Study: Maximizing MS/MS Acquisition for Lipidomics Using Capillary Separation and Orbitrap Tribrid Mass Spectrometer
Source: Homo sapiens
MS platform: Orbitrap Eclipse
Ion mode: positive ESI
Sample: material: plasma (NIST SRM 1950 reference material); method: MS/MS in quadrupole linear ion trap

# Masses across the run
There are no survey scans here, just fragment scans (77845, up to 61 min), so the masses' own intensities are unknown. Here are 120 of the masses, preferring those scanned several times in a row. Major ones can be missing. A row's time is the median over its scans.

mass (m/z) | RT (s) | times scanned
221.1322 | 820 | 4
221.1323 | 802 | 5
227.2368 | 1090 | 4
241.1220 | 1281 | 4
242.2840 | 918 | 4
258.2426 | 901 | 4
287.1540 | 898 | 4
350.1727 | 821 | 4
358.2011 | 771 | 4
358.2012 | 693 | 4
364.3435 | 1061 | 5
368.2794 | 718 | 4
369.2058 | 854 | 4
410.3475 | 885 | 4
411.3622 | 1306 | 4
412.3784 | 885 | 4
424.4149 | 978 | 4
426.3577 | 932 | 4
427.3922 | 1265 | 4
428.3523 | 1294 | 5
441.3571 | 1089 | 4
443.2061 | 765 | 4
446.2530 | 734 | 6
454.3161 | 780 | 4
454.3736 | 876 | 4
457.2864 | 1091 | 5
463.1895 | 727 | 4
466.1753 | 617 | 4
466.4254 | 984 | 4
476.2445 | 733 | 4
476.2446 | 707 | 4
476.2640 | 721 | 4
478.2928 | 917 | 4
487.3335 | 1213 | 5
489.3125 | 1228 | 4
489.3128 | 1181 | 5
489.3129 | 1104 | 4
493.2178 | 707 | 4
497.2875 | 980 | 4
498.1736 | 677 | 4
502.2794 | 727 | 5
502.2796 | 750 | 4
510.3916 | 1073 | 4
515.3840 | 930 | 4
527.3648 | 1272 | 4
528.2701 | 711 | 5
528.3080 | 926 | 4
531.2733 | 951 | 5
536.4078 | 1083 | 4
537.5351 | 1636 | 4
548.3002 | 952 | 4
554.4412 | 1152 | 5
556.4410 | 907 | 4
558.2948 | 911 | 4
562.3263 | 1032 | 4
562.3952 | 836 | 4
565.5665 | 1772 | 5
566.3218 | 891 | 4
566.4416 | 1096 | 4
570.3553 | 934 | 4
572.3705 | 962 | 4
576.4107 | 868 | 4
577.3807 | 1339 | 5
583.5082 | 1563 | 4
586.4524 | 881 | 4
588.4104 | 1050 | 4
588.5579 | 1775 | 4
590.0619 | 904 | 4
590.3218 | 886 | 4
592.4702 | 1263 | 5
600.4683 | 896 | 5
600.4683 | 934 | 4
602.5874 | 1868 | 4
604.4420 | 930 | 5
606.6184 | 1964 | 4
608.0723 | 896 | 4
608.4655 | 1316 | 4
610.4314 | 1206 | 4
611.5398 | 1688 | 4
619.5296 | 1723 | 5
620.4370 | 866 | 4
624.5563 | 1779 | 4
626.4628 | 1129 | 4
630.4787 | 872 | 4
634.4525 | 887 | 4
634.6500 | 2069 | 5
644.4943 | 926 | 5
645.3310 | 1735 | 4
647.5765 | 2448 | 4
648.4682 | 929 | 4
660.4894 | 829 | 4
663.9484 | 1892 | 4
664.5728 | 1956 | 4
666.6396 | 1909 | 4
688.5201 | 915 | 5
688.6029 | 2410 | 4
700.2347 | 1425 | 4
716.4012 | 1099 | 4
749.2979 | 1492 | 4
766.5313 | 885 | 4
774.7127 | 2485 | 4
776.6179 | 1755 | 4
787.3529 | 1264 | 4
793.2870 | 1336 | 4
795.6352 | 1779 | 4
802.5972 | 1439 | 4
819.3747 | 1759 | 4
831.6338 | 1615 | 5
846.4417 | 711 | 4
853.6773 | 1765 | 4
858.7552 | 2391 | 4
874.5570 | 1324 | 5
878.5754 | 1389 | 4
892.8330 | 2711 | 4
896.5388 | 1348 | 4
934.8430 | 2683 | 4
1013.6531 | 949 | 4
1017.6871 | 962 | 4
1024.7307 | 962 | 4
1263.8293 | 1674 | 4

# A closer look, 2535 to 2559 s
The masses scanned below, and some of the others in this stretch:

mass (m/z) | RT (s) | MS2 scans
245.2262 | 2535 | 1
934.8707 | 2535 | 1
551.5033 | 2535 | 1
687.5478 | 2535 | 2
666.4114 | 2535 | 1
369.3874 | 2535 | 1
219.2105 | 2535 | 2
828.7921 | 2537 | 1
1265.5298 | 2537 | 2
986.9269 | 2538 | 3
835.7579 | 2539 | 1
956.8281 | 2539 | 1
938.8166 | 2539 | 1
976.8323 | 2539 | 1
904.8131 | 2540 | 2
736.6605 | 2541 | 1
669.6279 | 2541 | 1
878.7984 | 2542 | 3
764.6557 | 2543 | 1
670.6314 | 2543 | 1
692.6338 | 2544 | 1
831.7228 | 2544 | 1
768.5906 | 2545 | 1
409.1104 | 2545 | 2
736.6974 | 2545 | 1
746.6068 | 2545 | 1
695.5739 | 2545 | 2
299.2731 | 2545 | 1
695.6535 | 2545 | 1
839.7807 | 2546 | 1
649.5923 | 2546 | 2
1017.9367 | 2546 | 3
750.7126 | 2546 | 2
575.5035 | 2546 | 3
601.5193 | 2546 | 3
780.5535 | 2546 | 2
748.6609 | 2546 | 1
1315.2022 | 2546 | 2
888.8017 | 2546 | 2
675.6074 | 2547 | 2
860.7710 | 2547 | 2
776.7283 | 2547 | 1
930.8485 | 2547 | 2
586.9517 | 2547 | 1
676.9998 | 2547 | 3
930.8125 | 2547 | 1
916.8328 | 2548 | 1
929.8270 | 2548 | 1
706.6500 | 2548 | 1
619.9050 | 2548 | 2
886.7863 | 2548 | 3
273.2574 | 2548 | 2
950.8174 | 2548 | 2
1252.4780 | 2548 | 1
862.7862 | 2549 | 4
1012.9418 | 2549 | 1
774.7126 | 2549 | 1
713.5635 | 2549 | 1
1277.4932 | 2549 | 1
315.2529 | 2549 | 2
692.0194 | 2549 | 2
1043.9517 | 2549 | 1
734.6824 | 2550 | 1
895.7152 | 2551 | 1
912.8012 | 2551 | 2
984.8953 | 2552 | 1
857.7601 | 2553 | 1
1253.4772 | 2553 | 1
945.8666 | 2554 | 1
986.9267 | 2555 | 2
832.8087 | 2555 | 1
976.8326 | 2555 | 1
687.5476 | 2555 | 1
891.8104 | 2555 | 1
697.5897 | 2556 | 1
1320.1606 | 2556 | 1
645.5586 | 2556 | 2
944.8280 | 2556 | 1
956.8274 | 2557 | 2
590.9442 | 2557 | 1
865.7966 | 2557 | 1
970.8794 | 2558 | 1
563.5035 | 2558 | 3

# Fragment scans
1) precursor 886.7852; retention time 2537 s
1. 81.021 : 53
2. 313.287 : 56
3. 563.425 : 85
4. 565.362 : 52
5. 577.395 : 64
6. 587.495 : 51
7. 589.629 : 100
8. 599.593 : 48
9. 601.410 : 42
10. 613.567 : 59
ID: The ion is C56H104NO6+.

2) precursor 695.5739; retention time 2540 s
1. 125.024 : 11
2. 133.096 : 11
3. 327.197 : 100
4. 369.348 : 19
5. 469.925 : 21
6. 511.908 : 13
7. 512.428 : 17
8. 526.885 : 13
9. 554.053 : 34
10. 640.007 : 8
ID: Ion formula probably C47H76NaO2+. This ion alone may not settle the call.

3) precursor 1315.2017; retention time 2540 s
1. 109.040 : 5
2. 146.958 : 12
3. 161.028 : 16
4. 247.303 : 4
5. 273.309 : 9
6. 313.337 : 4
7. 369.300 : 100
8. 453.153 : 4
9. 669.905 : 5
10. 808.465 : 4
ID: Probably CE 18:2, C45H76O2, as [2M+NH4]+. This ion alone may not settle the call. Estimated probability 0.84.
Peak assignments: m/z 369.300 C22H41O4+

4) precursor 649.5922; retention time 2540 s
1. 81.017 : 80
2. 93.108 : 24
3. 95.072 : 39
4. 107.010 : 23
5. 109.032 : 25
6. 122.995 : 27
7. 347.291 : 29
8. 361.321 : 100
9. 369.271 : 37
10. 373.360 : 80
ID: The ion is C45H77O2+. This scan alone may not settle the call. Some main peaks are unassigned, so the spectrum may be mixed.

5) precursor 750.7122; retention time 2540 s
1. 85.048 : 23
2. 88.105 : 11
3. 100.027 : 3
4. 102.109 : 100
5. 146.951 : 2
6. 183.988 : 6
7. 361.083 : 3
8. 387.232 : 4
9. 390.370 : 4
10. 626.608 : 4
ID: Ion formula probably C51H92NO2+. Some main peaks are unassigned, so the spectrum may be mixed.

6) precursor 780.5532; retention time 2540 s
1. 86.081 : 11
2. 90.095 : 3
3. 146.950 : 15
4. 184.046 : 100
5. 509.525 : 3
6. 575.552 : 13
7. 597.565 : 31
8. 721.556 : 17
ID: Ion formula probably C44H79NO8P+.

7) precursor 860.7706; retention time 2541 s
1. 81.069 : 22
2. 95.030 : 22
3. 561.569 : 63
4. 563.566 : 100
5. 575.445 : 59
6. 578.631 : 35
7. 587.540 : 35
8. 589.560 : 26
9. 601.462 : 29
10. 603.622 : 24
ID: Ion formula probably C54H102NO6+.

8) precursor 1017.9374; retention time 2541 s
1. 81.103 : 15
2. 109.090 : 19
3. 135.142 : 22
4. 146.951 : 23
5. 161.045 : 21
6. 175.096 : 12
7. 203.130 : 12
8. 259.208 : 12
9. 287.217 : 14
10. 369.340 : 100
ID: Formula: undetermined. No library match.

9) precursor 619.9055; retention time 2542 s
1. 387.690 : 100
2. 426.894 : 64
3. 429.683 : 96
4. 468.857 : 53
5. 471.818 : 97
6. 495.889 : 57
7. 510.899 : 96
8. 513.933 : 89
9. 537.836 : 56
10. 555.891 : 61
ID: Reads as inorganic or metal-containing ion. Estimated probability 0.65.

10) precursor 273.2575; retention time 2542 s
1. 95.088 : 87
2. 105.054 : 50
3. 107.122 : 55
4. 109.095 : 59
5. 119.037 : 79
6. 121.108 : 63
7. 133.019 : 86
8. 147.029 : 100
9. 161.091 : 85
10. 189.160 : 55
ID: Formula: undetermined. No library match.

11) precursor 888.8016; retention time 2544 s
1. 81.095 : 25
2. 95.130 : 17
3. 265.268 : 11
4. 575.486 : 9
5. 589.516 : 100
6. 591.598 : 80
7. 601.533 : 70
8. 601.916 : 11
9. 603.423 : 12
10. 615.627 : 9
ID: Likely formula C56H102O6 ([M+NH4]+, ion C56H106NO6+).

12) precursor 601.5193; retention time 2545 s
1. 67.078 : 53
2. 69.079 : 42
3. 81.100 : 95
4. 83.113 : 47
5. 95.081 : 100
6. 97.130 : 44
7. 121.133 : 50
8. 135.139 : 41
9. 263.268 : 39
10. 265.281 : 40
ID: Ion formula probably C39H69O4+. This scan alone may not settle the call. Some main peaks are unassigned, so the spectrum may be mixed.

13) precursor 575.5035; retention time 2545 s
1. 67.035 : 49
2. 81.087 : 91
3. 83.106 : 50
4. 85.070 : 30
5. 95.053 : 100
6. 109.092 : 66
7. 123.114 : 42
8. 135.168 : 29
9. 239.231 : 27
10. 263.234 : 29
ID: The ion is C37H67O4+. This scan alone may not settle the call.

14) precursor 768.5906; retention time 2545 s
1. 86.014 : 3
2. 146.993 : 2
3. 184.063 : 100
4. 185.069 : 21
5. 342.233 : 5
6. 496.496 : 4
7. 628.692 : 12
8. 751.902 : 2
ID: Ion formula probably C42H84NNaO7P+. This ion alone may not settle the call.

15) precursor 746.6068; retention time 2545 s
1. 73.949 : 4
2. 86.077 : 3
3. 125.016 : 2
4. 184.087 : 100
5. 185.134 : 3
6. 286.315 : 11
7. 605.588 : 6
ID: Ion formula probably C42H85NO7P+. Estimated probability 0.74.
Peak assignments: m/z 184.087 C13H12O+•

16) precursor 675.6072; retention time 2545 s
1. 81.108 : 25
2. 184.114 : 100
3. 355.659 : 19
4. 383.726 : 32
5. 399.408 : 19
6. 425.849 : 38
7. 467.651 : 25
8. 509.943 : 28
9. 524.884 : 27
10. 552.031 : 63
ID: Ion formula probably C47H79O2+. This ion alone may not settle the call. Some main peaks are unassigned, so the spectrum may be mixed.

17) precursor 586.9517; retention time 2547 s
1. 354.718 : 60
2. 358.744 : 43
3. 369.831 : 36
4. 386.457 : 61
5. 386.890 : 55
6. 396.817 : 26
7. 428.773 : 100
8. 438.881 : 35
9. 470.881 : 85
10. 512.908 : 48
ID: Reads as inorganic or metal-containing ion. Estimated probability 0.65.

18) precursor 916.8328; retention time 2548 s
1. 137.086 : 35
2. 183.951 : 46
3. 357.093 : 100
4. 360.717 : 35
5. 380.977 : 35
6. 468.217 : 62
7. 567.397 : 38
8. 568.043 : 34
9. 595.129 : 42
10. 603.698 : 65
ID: Ion formula probably C58H110NO6+. Some main peaks are unassigned, so the spectrum may be mixed.

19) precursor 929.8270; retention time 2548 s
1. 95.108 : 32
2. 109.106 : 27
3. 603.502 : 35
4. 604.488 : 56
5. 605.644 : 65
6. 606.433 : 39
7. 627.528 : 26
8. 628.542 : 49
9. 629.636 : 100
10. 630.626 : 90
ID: Ion formula probably C58H109N2O6+. This ion alone may not settle the call.

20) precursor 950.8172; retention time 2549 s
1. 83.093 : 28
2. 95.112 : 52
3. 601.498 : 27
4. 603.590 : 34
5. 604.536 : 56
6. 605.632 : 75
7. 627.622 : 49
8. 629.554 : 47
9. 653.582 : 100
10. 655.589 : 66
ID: The ion is C61H108NO6+.

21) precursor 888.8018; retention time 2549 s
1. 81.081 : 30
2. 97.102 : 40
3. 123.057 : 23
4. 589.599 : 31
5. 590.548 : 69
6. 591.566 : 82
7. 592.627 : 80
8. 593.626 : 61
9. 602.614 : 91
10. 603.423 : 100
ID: Ion formula probably C56H106NO6+.

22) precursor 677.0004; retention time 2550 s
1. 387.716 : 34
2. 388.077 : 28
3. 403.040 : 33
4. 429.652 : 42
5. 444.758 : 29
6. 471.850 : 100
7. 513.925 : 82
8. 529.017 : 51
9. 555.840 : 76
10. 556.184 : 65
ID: Reads as inorganic or metal-containing ion. Estimated probability 0.65.

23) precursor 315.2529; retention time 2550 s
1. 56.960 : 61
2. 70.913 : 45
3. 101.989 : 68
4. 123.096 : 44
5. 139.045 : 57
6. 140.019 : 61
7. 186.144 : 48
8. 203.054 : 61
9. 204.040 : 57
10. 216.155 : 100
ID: Ion formula probably C18H35O4+. Some main peaks are unassigned, so the spectrum may be mixed.

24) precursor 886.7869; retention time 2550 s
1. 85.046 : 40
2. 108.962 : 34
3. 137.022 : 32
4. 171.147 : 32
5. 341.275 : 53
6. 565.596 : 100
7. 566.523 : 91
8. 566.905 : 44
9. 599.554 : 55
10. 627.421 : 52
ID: Ion formula probably C56H104NO6+.

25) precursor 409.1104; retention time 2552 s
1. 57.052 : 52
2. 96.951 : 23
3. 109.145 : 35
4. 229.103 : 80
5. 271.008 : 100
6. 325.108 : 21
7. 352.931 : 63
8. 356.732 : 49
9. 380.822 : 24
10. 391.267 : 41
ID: Ion formula probably C17H22NaO10+.

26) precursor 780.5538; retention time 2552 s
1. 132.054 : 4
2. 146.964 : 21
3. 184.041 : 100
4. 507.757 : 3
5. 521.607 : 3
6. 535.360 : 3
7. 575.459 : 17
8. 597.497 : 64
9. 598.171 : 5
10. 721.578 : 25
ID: Ion formula probably C44H79NO8P+.

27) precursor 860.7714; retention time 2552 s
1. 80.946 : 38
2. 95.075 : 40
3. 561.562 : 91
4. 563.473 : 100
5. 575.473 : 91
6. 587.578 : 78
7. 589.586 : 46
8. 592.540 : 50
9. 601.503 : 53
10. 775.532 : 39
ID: Ion formula probably C54H102NO6+. Some main peaks are unassigned, so the spectrum may be mixed.

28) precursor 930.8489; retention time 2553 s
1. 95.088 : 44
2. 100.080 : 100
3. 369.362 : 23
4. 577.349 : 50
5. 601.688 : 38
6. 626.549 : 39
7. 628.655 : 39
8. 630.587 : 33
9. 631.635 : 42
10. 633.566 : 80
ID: Ion formula probably C59H112NO6+.

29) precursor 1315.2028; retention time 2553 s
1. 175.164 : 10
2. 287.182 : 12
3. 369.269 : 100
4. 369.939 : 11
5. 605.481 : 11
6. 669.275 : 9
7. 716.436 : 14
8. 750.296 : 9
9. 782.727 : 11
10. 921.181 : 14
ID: Ion formula probably C90H156NO4+. This ion alone may not settle the call.

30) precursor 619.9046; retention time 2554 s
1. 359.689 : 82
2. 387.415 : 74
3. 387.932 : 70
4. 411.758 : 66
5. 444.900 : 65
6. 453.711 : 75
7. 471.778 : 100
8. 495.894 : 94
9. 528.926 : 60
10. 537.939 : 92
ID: Reads as inorganic or metal-containing ion. Estimated probability 0.65.

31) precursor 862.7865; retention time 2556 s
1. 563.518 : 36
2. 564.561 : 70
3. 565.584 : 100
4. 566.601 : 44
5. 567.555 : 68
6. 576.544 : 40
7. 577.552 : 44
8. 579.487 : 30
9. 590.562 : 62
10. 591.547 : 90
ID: Ion formula probably C54H104NO6+.

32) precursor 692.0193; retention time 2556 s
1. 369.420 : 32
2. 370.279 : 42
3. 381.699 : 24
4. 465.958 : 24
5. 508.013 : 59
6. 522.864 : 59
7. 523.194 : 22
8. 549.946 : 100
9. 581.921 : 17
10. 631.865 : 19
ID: Reads as inorganic or metal-containing ion. Estimated probability 0.65.

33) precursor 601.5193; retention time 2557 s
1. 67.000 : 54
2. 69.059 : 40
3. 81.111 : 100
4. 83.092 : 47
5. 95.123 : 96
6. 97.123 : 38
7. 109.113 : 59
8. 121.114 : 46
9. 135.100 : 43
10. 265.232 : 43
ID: Ion formula probably C39H69O4+. This scan alone may not settle the call. Some main peaks are unassigned, so the spectrum may be mixed.

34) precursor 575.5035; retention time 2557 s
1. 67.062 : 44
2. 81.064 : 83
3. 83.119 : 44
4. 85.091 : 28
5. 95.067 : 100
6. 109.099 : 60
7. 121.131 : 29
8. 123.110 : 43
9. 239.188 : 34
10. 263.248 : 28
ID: The ion is C37H67O4+. This scan alone may not settle the call.

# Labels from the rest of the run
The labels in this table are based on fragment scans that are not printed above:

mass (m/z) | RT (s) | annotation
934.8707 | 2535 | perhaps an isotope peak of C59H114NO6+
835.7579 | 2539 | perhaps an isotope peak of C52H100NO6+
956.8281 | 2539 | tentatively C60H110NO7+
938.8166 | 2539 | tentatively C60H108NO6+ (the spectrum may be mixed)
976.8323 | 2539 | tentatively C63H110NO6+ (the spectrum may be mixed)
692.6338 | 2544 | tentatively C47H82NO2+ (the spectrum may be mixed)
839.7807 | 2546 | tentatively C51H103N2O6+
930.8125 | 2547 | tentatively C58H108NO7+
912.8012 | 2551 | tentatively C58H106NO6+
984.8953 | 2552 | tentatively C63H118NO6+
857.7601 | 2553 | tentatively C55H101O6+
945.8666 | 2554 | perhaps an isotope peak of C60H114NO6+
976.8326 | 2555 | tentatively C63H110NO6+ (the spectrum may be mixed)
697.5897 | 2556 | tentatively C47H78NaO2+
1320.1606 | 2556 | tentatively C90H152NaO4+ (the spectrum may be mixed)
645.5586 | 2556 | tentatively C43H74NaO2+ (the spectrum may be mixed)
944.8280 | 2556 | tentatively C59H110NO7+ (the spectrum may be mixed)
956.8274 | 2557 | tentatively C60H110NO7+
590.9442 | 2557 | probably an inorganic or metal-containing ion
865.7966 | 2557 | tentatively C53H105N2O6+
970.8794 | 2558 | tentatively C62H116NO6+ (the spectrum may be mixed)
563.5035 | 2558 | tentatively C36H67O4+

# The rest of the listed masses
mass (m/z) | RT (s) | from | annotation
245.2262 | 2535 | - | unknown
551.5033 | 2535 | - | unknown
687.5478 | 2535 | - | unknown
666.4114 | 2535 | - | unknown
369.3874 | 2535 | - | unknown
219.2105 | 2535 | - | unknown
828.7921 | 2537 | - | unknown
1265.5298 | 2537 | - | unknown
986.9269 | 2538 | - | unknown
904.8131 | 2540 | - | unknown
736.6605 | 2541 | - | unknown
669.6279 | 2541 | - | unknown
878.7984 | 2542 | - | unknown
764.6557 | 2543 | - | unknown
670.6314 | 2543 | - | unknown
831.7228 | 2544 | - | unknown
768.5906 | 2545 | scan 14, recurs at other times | tentatively C42H84NNaO7P+ (perhaps background, or a peak's tail)
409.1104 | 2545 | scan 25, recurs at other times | tentatively C17H22NaO10+ (perhaps background, or a peak's tail)
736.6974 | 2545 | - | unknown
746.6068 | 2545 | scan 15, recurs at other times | tentatively C42H85NO7P+ (perhaps background, or a peak's tail)
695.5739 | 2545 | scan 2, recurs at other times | tentatively C47H76NaO2+ (perhaps background, or a peak's tail)
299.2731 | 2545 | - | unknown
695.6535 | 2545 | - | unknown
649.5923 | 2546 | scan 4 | probably C45H77O2+ (the spectrum may be mixed)
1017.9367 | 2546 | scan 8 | unknown
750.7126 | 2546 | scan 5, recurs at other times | tentatively C51H92NO2+ (the spectrum may be mixed) (perhaps background, or a peak's tail)
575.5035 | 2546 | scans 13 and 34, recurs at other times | probably C37H67O4+ (perhaps background, or a peak's tail)
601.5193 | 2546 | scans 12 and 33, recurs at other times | tentatively C39H69O4+ (the spectrum may be mixed) (perhaps background, or a peak's tail)
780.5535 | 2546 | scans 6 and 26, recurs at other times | tentatively C44H79NO8P+ (perhaps background, or a peak's tail)
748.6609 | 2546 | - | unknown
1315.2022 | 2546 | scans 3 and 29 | likely CE 18:2, C45H76O2 [2M+NH4]+
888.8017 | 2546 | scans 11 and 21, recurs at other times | probably C56H102O6 [M+NH4]+ (perhaps background, or a peak's tail)
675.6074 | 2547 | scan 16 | tentatively C47H79O2+ (the spectrum may be mixed)
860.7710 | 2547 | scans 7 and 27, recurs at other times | tentatively C54H102NO6+ (perhaps background, or a peak's tail)
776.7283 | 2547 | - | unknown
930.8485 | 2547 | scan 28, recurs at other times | tentatively C59H112NO6+ (perhaps background, or a peak's tail)
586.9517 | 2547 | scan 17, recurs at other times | probably an inorganic or metal-containing ion (perhaps background, or a peak's tail)
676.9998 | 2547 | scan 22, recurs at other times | probably an inorganic or metal-containing ion (perhaps background, or a peak's tail)
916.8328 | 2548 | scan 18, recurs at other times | tentatively C58H110NO6+ (the spectrum may be mixed) (perhaps background, or a peak's tail)
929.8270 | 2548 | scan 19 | tentatively C58H109N2O6+
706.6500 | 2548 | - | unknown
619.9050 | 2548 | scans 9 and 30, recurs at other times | probably an inorganic or metal-containing ion (perhaps background, or a peak's tail)
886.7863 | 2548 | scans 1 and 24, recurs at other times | probably C56H104NO6+ (perhaps background, or a peak's tail)
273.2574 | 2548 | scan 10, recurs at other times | unknown (perhaps background, or a peak's tail)
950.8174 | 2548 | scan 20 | probably C61H108NO6+
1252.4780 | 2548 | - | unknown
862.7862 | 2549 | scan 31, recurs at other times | tentatively C54H104NO6+ (perhaps background, or a peak's tail)
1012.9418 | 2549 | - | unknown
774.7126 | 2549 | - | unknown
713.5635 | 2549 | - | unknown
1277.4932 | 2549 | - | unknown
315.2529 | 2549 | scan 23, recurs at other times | tentatively C18H35O4+ (the spectrum may be mixed) (perhaps background, or a peak's tail)
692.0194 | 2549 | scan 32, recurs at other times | probably an inorganic or metal-containing ion (perhaps background, or a peak's tail)
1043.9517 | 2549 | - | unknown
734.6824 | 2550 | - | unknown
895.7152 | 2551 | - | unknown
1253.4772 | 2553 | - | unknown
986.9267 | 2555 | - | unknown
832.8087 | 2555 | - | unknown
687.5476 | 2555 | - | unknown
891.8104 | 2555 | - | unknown